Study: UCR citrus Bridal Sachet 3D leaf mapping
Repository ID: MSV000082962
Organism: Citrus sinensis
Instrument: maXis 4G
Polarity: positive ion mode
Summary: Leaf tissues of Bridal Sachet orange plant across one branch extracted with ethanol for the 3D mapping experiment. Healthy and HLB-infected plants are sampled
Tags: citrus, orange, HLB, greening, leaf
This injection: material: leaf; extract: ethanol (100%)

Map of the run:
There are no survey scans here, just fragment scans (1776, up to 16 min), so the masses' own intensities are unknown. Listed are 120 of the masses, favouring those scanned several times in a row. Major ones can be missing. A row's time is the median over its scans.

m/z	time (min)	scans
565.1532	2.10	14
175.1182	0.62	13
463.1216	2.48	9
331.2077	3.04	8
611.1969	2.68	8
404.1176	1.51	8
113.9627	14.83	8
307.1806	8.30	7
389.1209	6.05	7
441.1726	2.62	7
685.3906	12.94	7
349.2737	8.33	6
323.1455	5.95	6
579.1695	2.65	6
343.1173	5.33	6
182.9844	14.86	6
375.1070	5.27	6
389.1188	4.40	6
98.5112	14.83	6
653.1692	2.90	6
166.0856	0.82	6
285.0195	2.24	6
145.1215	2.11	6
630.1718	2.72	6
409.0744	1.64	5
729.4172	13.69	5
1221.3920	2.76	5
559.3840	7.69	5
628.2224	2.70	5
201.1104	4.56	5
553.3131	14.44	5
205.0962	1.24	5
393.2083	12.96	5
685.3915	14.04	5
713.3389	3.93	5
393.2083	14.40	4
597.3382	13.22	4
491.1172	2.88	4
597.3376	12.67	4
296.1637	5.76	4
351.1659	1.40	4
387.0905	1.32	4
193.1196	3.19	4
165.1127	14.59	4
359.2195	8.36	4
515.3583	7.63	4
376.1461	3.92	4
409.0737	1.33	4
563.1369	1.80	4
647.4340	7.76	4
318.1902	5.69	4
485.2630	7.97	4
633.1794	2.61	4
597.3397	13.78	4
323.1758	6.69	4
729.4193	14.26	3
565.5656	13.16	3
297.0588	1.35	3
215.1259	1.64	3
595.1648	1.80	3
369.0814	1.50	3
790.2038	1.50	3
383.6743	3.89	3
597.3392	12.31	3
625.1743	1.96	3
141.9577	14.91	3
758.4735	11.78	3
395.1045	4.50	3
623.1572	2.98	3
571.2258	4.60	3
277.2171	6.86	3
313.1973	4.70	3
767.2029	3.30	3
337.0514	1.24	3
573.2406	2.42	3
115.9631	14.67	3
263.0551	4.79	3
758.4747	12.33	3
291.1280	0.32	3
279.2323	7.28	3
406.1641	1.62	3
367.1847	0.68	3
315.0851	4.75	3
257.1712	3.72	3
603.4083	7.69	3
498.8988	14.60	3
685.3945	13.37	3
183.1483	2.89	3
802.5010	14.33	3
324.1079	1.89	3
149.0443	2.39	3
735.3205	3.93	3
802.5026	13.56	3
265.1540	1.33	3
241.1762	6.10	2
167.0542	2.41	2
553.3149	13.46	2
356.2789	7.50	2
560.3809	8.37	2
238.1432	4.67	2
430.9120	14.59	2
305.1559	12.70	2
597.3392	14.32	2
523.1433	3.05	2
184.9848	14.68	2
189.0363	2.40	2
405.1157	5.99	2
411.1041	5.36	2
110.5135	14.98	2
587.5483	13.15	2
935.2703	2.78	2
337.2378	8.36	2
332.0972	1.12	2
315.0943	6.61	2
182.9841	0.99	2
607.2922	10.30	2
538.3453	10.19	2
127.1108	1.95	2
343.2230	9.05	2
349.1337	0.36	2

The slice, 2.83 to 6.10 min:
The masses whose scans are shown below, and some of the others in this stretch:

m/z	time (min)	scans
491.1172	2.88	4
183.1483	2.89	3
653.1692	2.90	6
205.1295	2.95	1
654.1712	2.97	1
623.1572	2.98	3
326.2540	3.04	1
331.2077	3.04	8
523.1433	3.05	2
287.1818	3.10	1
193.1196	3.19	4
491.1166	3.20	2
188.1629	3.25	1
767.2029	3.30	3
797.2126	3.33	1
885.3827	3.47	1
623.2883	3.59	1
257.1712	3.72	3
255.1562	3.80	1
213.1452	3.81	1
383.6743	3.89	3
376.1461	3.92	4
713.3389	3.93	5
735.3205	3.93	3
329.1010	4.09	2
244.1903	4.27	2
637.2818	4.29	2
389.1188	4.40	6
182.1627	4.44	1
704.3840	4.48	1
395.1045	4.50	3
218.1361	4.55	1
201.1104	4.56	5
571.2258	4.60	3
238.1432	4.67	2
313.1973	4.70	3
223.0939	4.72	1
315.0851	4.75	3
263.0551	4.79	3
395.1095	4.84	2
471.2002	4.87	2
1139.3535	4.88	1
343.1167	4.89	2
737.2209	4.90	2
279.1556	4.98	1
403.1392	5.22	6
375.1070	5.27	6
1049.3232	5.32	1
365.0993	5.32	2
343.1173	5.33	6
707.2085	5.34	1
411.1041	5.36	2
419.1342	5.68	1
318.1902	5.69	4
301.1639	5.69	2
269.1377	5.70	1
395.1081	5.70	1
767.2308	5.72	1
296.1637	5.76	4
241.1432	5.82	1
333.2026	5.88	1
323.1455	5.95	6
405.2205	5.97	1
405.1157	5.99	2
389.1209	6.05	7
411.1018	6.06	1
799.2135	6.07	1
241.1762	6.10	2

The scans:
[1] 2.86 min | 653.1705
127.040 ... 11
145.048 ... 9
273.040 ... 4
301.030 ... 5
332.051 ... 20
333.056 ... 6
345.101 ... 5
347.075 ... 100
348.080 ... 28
C29H33O17+; most likely C29H32O17 as [M+H]+. No structure assigned. (p = 0.94).
Peak assignments: 145.048 = C6H9O4+; 273.040 = C14H9O6+; 345.101 = C11H21O12+; 347.075 = C17H15O8+
Possible structures for C29H32O17 [M+H]+ (probability): 29% COc1cc(-c2oc3c(OC)c(O)cc(O)c3c(=O)c2OC2OC(COC(=O)CC(C)(O)CC(=O)O)C(O)C(O)C2O)ccc1O; 7% COc1cc(-c2oc3cc(O)c(OC)c(O)c3c(=O)c2OC2OC(COC(=O)CC(C)(O)CC(=O)O)C(O)C(O)C2O)ccc1O (in silico); 64% none of these

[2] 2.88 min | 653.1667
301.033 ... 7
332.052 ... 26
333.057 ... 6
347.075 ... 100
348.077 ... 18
The ion is C29H33O17+. (p = 1.00).
Peak assignments: 301.033 = C15H9O7+; 347.075 = C17H15O8+

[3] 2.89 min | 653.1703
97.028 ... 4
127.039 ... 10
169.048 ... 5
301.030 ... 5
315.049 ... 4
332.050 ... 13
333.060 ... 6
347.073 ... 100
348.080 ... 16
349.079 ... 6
The ion is C29H33O17+. (p = 1.00).
Peak assignments: 97.028 = C5H5O2+; 127.039 = C6H7O3+; 169.048 = C8H9O4+; 315.049 = C16H11O7+; 333.060 = C16H13O8+; 347.073 = C17H15O8+

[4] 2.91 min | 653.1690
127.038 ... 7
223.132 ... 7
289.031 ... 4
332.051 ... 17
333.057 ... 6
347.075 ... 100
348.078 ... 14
The ion is C29H33O17+. (p = 1.00).
Peak assignments: 127.038 = C6H7O3+; 223.132 = C13H19O3+; 289.031 = C14H9O7+; 333.057 = C16H13O8+; 347.075 = C17H15O8+

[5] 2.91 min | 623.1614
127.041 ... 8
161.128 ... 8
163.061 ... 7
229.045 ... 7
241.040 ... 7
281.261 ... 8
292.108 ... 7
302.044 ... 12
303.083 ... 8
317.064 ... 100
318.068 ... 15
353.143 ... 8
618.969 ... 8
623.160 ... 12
The ion is C28H31O16+. (p = 0.97).
Peak assignments: 303.083 = C16H15O6+; 317.064 = C16H13O7+; 623.160 = precursor

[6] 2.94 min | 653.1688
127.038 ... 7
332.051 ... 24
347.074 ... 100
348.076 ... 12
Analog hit: Spinacetin 3-gentiobioside | COc1cc(-c2oc3cc(O)c(OC)c(O)c3c(=O)c2OC2OC(COC3OC(CO)C(O)C(O)C3O)C(O)C(O)C2O)ccc1O | [M+H]+ | delta -18.0106 | -H2O. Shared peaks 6, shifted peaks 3. Ion formula C29H33O17+. Reads as water lost: an anhydro form, or an in-source dehydration ion of the same compound. The link is tentative.
Peak assignments: 127.038 = C6H7O3+; 347.074 = C17H15O8+

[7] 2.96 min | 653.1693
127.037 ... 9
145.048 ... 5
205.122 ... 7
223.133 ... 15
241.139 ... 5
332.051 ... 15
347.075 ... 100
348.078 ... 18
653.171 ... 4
The ion is C29H33O17+. (p = 1.00).
Peak assignments: 127.037 = C6H7O3+; 145.048 = C6H9O4+; 205.122 = C13H17O2+; 223.133 = C13H19O3+; 347.075 = C17H15O8+; 653.171 = precursor

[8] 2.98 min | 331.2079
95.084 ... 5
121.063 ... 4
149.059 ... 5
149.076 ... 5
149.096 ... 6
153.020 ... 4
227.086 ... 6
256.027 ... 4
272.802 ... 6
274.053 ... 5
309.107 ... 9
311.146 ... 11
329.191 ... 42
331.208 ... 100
The ion is C15H32NaO6+. Another ion of the same compound would help confirm this.

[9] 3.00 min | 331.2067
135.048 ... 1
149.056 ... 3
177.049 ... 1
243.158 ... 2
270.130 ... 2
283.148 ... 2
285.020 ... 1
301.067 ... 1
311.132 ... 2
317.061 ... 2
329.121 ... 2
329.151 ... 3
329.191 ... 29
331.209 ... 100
Tentative composition C15H32NaO6+. Another ion of the same compound would help confirm this.

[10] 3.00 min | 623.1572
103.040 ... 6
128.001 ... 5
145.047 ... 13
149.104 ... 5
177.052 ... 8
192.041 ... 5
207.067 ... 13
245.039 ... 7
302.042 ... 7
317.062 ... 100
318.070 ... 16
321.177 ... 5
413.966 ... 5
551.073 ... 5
C28H31O16+; most likely C28H30O16 as [M+H]+. No structure assigned. (p = 0.79).
Peak assignments: 177.052 = C10H9O3+; 317.062 = C16H13O7+

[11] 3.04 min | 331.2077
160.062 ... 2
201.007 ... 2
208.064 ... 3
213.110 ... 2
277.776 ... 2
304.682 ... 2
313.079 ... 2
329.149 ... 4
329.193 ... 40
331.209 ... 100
Tentative composition C15H32NaO6+. Another ion of the same compound would help confirm this.

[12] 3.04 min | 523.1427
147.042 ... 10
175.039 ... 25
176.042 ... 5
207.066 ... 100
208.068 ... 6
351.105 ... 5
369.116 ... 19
C24H27O13+; most likely C24H26O13 as [M+H]+. No structure assigned. (p = 0.95).
Peak assignments: 175.039 = C10H7O3+; 207.066 = C11H11O4+; 351.105 = C17H19O8+ loss of C7H8O5; 369.116 = C17H21O9+ loss of C7H6O4

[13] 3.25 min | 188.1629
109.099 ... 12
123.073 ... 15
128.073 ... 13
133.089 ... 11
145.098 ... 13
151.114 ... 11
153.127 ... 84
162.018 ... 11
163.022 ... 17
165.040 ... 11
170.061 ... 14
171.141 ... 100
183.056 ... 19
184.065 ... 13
The ion is C10H22NO2+. This scan alone may not settle the call. Much of the strong signal is not assigned to this ion.

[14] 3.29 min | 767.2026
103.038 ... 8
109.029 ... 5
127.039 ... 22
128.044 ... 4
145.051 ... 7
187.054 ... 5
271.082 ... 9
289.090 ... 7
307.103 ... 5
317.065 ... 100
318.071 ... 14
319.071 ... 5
The ion is C34H39O20+. (p = 0.98).
Peak assignments: 103.038 = C4H7O3+; 109.029 = C6H5O2+; 127.039 = C6H7O3+; 271.082 = C12H15O7+; 289.090 = C12H17O8+; 307.103 = C12H19O9+; 317.065 = C16H13O7+

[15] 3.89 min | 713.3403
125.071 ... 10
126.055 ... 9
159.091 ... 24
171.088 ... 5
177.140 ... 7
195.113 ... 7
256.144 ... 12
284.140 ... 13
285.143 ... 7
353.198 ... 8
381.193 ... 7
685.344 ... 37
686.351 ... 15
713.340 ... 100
C37H45N8O7+; most likely C37H44N8O7 as [M+H]+. No structure assigned. (p = 0.95).
Peak assignments: 125.071 = C6H9N2O+; 126.055 = C6H8NO2+; 159.091 = C10H11N2+; 171.088 = C6H11N4O2+; 195.113 = C10H15N2O2+; 256.144 = C15H18N3O+; 685.344 = C36H45N8O6+ loss of CO; 713.340 = precursor
Possible structures for C37H44N8O7 [M+H]+ (probability): 21% CC1NC(=O)CNC(=O)CNC(=O)C(Cc2ccccc2)NC(=O)C(Cc2c[nH]c3ccccc23)NC(=O)C2CCCN2C(=O)C2CCCN2C1=O (in silico); 79% none of these

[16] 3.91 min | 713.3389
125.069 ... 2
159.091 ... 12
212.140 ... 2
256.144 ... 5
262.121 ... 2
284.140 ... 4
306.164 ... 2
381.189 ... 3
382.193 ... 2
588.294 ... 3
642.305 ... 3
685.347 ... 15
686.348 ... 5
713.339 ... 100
C37H45N8O7+; most likely C37H44N8O7 as [M+H]+. No structure assigned. (p = 0.96). Likely class: Carboxylic acids and derivatives.
Peak assignments: 159.091 = C10H11N2+; 256.144 = C15H18N3O+; 262.121 = C18H16NO+; 642.305 = C34H40N7O6+ loss of C3H5NO; 685.347 = C36H45N8O6+ loss of CO; 713.339 = precursor
Possible structures for C37H44N8O7 [M+H]+ (probability): 21% CC1NC(=O)CNC(=O)CNC(=O)C(Cc2ccccc2)NC(=O)C(Cc2c[nH]c3ccccc23)NC(=O)C2CCCN2C(=O)C2CCCN2C1=O (in silico); 79% none of these

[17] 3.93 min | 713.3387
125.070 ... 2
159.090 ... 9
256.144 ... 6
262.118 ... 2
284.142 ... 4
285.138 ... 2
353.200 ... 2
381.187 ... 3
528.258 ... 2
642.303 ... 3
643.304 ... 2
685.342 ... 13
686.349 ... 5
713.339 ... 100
C37H45N8O7+; most likely C37H44N8O7 as [M+H]+. No structure assigned. (p = 0.96).
Peak assignments: 125.070 = C6H9N2O+; 159.090 = C10H11N2+; 256.144 = C15H18N3O+; 262.118 = C13H16N3O3+; 642.303 = C34H40N7O6+ loss of C3H5NO; 685.342 = C36H45N8O6+ loss of CO; 713.339 = precursor
Possible structures for C37H44N8O7 [M+H]+ (probability): 21% CC1NC(=O)CNC(=O)CNC(=O)C(Cc2ccccc2)NC(=O)C(Cc2c[nH]c3ccccc23)NC(=O)C2CCCN2C(=O)C2CCCN2C1=O (in silico); 79% none of these

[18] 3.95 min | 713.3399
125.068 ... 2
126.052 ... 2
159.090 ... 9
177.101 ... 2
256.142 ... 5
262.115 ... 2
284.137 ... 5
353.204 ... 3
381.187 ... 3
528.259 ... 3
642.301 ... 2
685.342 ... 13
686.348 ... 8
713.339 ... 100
C37H45N8O7+; most likely C37H44N8O7 as [M+H]+. No structure assigned. (p = 0.93).
Peak assignments: 159.090 = C10H11N2+; 177.101 = C10H13N2O+; 256.142 = C15H18N3O+; 642.301 = C34H40N7O6+ loss of C3H5NO; 685.342 = C36H45N8O6+ loss of CO; 713.339 = precursor
Possible structures for C37H44N8O7 [M+H]+ (probability): 21% CC1NC(=O)CNC(=O)CNC(=O)C(Cc2ccccc2)NC(=O)C(Cc2c[nH]c3ccccc23)NC(=O)C2CCCN2C(=O)C2CCCN2C1=O (in silico); 79% none of these

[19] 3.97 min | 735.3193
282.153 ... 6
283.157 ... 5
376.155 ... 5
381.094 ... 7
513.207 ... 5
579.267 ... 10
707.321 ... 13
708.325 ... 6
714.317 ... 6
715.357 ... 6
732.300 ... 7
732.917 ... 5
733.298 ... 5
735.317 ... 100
Elutes with scan 15, and together they fit one molecule, C37H44N8O7, as [M+H]+ there and [M+Na]+ here. [M+Na]+ of C37H44N8O7; a weak lead is Citrusin II, CC1NC(=O)C2CCCN2C(=O)CNC(=O)CNC(=O)C(Cc2c[nH]c3ccccc23)NC(=O)C(Cc2ccccc2)NC(=O)C2CCCN2C1=O or something close to it. This scan alone may not settle the call. (p = 0.51).
Peak assignments: 707.321 = C36H44N8NaO6+ loss of CO; 735.317 = precursor

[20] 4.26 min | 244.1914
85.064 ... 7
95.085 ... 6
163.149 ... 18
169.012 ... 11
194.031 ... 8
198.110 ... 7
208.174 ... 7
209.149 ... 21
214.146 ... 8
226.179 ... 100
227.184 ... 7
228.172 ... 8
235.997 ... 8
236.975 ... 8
C13H26NO3+; most likely C13H25NO3 as [M+H]+. No structure assigned. (p = 0.93).
Peak assignments: 85.064 = C5H9O+ loss of C8H17NO2; 95.085 = C7H11+ loss of C6H15NO3; 163.149 = C12H19+; 226.179 = C13H24NO2+ loss of H2O
Possible structures for C13H25NO3 [M+H]+ (probability): 34% N-Undecanoylglycine, CCCCCCCCCCC(=O)NCC(=O)O; 66% none of these

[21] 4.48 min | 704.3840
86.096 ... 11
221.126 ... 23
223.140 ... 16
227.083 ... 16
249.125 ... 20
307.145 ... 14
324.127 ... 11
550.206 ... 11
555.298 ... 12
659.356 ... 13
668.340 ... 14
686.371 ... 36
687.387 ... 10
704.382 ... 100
Tentative formulas, best first: C38H58NO9S+, score 0.09. Precursor loses H2O to 686.371, CH3NO to 659.356. By mass alone: 86.096 C5H12N+.

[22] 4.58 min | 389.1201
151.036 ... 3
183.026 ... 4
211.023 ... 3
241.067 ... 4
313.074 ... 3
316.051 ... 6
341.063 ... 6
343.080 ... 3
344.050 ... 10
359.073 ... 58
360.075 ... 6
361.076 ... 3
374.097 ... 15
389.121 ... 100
C20H21O8+; most likely C20H20O8 as [M+H]+. No structure assigned. (p = 0.96). Likely class: Flavonoids.
Peak assignments: 211.023 = C9H7O6+ loss of C11H14O2; 341.063 = C18H13O7+; 343.080 = C18H15O7+ loss of C2H6O; 359.073 = C18H15O8+ loss of C2H6; 389.121 = precursor

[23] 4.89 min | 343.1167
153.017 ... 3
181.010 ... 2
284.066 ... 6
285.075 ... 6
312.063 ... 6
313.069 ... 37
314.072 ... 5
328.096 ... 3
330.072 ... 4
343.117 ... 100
Level 3: C19H18O6 | [M+H]+ | 6-Demethoxytangeretin or isomer | COc1ccc(-c2cc(=O)c3c(OC)cc(OC)c(OC)c3o2)cc1.
Peak assignments: 153.017 = C7H5O4+ loss of C12H14O2; 285.075 = C16H13O5+ loss of C3H6O; 313.069 = C17H13O6+ loss of C2H6; 343.117 = precursor

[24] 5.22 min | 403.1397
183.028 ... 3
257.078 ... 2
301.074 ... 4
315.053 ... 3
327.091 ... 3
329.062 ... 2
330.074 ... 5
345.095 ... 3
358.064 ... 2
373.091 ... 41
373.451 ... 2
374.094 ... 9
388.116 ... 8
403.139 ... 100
C21H23O8+; most likely C21H22O8 as [M+H]+. No structure assigned. (p = 1.00).
Peak assignments: 183.028 = C8H7O5+; 257.078 = C15H13O4+ loss of C6H10O4; 329.062 = C17H13O7+ loss of C4H10O; 345.095 = C18H17O7+ loss of C3H6O; 373.091 = C19H17O8+ loss of C2H6; 403.139 = precursor
Possible structures for C21H22O8 [M+H]+ (probability): 8% Nobiletin, COc1ccc(-c2cc(=O)c3c(OC)c(OC)c(OC)c(OC)c3o2)cc1OC; 5% Hexamethylquercetagetin, COc1ccc(-c2oc3cc(OC)c(OC)c(OC)c3c(=O)c2OC)cc1OC; 5% COc1ccc(OC)c(-c2cc(=O)c3c(OC)c(OC)c(OC)c(OC)c3o2)c1; 82% none of these

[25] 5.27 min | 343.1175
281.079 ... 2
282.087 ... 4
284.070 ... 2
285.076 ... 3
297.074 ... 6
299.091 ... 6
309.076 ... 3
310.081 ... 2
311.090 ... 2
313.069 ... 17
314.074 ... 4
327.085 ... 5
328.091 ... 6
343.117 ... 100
Putatively Scutellarein tetramethyl ether (C19H18O6, [M+H]+): COc1ccc(-c2cc(=O)c3c(OC)c(OC)c(OC)cc3o2)cc1.
Peak assignments: 281.079 = C17H13O4+ loss of C2H6O2; 285.076 = C16H13O5+ loss of C3H6O; 297.074 = C17H13O5+ loss of C2H6O; 299.091 = C17H15O5+ loss of C2H4O; 309.076 = C18H13O5+; 311.090 = C18H15O5+ loss of CH4O; 313.069 = C17H13O6+ loss of C2H6; 327.085 = C18H15O6+ loss of CH4; 343.117 = precursor

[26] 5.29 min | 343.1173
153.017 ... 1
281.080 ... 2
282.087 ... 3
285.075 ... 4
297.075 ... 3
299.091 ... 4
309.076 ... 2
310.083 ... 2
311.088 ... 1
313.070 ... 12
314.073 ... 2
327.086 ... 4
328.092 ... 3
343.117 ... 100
[M+H]+ of Scutellarein tetramethyl ether (C19H18O6); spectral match. c12cc(OC)c(OC)c(OC)c1c(=O)cc(-c1ccc(OC)cc1)o2 The spectrum does not separate it from 7,3',4',5'-tetramethoxyflavone (COc1ccc2c(=O)cc(-c3cc(OC)c(OC)c(OC)c3)oc2c1).
Peak assignments: 153.017 = C7H5O4+ loss of C12H14O2; 281.080 = C17H13O4+ loss of C2H6O2; 285.075 = C16H13O5+ loss of C3H6O; 297.075 = C17H13O5+ loss of C2H6O; 299.091 = C17H15O5+ loss of C2H4O; 309.076 = C18H13O5+; 311.088 = C18H15O5+ loss of CH4O; 313.070 = C17H13O6+ loss of C2H6; 327.086 = C18H15O6+ loss of CH4; 343.117 = precursor

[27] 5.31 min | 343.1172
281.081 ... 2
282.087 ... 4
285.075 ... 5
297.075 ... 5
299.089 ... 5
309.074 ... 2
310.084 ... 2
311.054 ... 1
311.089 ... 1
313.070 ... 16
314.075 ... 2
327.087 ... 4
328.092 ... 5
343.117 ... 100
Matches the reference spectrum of Scutellarein tetramethyl ether. Formula C19H18O6, ion [M+H]+, structure c1(-c2ccc(OC)cc2)cc(=O)c2c(OC)c(OC)c(OC)cc2o1.
Peak assignments: 281.081 = C17H13O4+ loss of C2H6O2; 285.075 = C16H13O5+ loss of C3H6O; 297.075 = C17H13O5+ loss of C2H6O; 299.089 = C17H15O5+ loss of C2H4O; 309.074 = C18H13O5+; 311.089 = C18H15O5+ loss of CH4O; 313.070 = C17H13O6+ loss of C2H6; 327.087 = C18H15O6+ loss of CH4; 343.117 = precursor

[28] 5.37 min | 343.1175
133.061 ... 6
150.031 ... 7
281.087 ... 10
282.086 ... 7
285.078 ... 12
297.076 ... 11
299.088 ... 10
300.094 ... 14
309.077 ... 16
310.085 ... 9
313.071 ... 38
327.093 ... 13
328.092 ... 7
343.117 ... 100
Scutellarein tetramethyl ether, COc1ccc(-c2cc(=O)c3c(OC)c(OC)c(OC)cc3o2)cc1 or a close isomer (C19H18O6, [M+H]+). (p = 0.95).
Peak assignments: 297.076 = C17H13O5+ loss of C2H6O; 299.088 = C17H15O5+ loss of C2H4O; 309.077 = C18H13O5+; 313.071 = C17H13O6+ loss of C2H6; 343.117 = precursor
Possible structures for C19H18O6 [M+H]+ (probability): 48% Scutellarein tetramethyl ether, COc1ccc(-c2cc(=O)c3c(OC)c(OC)c(OC)cc3o2)cc1; 52% none of these

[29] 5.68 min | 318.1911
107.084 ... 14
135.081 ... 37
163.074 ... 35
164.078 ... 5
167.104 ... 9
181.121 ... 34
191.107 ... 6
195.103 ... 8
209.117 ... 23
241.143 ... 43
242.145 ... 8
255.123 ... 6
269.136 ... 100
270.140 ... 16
C15H28NO6+; most likely C15H24O6 as [M+NH4]+. No structure assigned. (p = 0.95).
Peak assignments: 107.084 = C8H11+; 135.081 = C9H11O+; 163.074 = C10H11O2+; 181.121 = C11H17O2+ loss of C4H11NO4; 191.107 = C12H15O2+; 209.117 = C12H17O3+; 241.143 = C13H21O4+ loss of C2H7NO2; 255.123 = C13H19O5+; 269.136 = C14H21O5+

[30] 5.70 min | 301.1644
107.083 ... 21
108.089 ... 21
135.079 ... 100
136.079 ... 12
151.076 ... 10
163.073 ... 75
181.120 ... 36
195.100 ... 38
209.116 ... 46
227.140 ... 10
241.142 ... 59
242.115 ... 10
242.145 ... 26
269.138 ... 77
Comes out with scan 29, and the two masses fit one molecule, C15H24O6, as [M+NH4]+ there and [M+H]+ here. So this ion is probably C15H25O6+.
Peak assignments: 135.079 = C9H11O+ loss of C6H14O5; 151.076 = C9H11O2+ loss of C6H14O4; 163.073 = C10H11O2+; 181.120 = C11H17O2+ loss of C4H8O4; 195.100 = C11H15O3+ loss of C4H10O3; 209.116 = C12H17O3+ loss of C3H8O3; 241.142 = C13H21O4+ loss of C2H4O2; 269.138 = C14H21O5+ loss of CH4O

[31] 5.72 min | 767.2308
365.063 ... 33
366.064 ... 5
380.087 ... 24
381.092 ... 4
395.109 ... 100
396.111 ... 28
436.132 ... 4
The ion is C40H40NaO14+. (p = 1.00)

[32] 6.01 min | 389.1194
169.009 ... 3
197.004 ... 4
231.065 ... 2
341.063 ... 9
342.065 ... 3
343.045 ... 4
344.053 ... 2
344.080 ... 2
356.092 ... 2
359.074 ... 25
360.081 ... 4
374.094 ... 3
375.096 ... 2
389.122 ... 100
5-Demethylnobiletin, COc1ccc(-c2cc(=O)c3c(O)c(OC)c(OC)c(OC)c3o2)cc1OC or a close isomer (C20H20O8, [M+H]+). (p = 0.96).
Peak assignments: 231.065 = C13H11O4+ loss of C7H10O4; 341.063 = C18H13O7+; 359.074 = C18H15O8+ loss of C2H6; 389.122 = precursor
Possible structures for C20H20O8 [M+H]+ (probability): 41% 5-Demethylnobiletin, COc1ccc(-c2cc(=O)c3c(O)c(OC)c(OC)c(OC)c3o2)cc1OC; 7% UNII-8YB4C23QVN, COc1ccc(-c2cc(=O)c3c(OC)c(OC)c(O)c(OC)c3o2)cc1OC; 52% none of these

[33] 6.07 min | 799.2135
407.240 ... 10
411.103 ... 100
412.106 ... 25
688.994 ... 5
Appears at about the same time as scan 32, and the two masses fit one molecule, C20H20O8, as [M+H]+ there and [2M+Na]+ here. So this ion is probably C40H40NaO16+.

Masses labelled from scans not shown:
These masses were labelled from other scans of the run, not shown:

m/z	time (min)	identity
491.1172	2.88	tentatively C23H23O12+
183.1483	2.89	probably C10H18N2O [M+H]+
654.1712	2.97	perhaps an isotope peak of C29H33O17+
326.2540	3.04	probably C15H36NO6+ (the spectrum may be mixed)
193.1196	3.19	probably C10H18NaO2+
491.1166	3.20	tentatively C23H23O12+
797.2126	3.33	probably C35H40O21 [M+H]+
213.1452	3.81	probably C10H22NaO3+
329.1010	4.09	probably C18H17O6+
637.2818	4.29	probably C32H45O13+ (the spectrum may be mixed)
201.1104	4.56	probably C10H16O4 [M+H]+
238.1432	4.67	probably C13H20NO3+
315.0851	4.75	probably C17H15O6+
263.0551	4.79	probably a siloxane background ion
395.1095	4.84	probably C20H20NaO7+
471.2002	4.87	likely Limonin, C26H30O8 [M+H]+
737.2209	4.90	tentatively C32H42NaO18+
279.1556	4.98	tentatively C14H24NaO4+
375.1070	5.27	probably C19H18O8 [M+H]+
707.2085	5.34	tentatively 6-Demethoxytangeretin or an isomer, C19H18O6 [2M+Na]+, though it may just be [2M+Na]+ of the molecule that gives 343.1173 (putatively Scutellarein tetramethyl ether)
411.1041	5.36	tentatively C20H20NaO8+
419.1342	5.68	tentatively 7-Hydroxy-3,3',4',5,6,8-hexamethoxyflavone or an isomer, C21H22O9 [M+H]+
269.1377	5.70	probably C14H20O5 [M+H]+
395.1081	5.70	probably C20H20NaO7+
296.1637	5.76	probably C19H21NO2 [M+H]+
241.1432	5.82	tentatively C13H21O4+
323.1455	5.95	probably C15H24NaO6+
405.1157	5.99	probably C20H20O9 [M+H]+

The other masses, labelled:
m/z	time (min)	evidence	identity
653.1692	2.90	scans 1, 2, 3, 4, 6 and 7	probably C29H32O17 [M+H]+
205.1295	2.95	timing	probably [M+Na]+ of the molecule that gives 183.1483 (C10H18N2O)
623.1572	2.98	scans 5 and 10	probably C28H30O16 [M+H]+
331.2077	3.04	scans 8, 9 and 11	probably C15H32NaO6+
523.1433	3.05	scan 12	probably C24H26O13 [M+H]+
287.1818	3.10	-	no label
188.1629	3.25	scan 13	probably C10H22NO2+ (the spectrum may be mixed)
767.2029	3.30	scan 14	C34H39O20+
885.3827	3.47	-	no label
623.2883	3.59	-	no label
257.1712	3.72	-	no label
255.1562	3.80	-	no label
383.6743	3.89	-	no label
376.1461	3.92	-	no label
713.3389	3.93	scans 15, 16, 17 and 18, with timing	probably [M+H]+ of the molecule that gives 735.3205 (tentatively Citrusin II or an isomer)
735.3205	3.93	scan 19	tentatively Citrusin II or an isomer, C37H44N8O7 [M+Na]+
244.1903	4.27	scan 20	probably C13H25NO3 [M+H]+
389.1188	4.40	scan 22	probably C20H20O8 [M+H]+
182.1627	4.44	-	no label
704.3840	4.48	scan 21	no label
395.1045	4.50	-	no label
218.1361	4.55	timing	probably [M+NH4]+ of the molecule that gives 201.1104 (C10H16O4)
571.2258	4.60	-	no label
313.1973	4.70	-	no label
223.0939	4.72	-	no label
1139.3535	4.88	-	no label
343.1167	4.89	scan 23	tentatively 6-Demethoxytangeretin or an isomer, C19H18O6 [M+H]+
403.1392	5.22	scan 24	probably C21H22O8 [M+H]+
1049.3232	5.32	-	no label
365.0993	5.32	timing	probably [M+Na]+ of the molecule that gives 343.1173 (putatively Scutellarein tetramethyl ether)
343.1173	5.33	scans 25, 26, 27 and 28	putatively Scutellarein tetramethyl ether, C19H18O6 [M+H]+
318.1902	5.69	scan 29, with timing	probably [M+NH4]+ of the molecule that gives 301.1639 (C15H24O6)
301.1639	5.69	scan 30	probably C15H24O6 [M+H]+
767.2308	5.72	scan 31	C40H40NaO14+
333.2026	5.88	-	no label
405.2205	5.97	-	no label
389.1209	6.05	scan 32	5-Demethylnobiletin or an isomer, C20H20O8 [M+H]+
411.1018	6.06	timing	probably [M+Na]+ of the molecule that gives 389.1209 (5-Demethylnobiletin or an isomer)
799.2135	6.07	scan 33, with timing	probably [2M+Na]+ of the molecule that gives 389.1209 (5-Demethylnobiletin or an isomer)
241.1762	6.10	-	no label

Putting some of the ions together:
- At 2.89 min, 2 masses probably come from one molecule, C10H18N2O: 183.1483 [M+H]+ and 205.1295 [M+Na]+.
- At 3.93 min, 2 masses probably come from one molecule, tentatively Citrusin II or an isomer (C37H44N8O7): 735.3205 [M+Na]+ and 713.3389 [M+H]+.
- At 4.56 min, 2 masses probably come from one molecule, C10H16O4: 201.1104 [M+H]+ and 218.1361 [M+NH4]+.
- At 5.33 min, 2 masses probably come from one molecule, putatively Scutellarein tetramethyl ether (C19H18O6): 343.1173 [M+H]+ and 365.0993 [M+Na]+.
- At 5.69 min, 2 masses probably come from one molecule, C15H24O6: 301.1639 [M+H]+ and 318.1902 [M+NH4]+.
- At 6.05 min, 3 masses probably come from one molecule, 5-Demethylnobiletin or an isomer (C20H20O8): 389.1209 [M+H]+, 411.1018 [M+Na]+ and 799.2135 [2M+Na]+.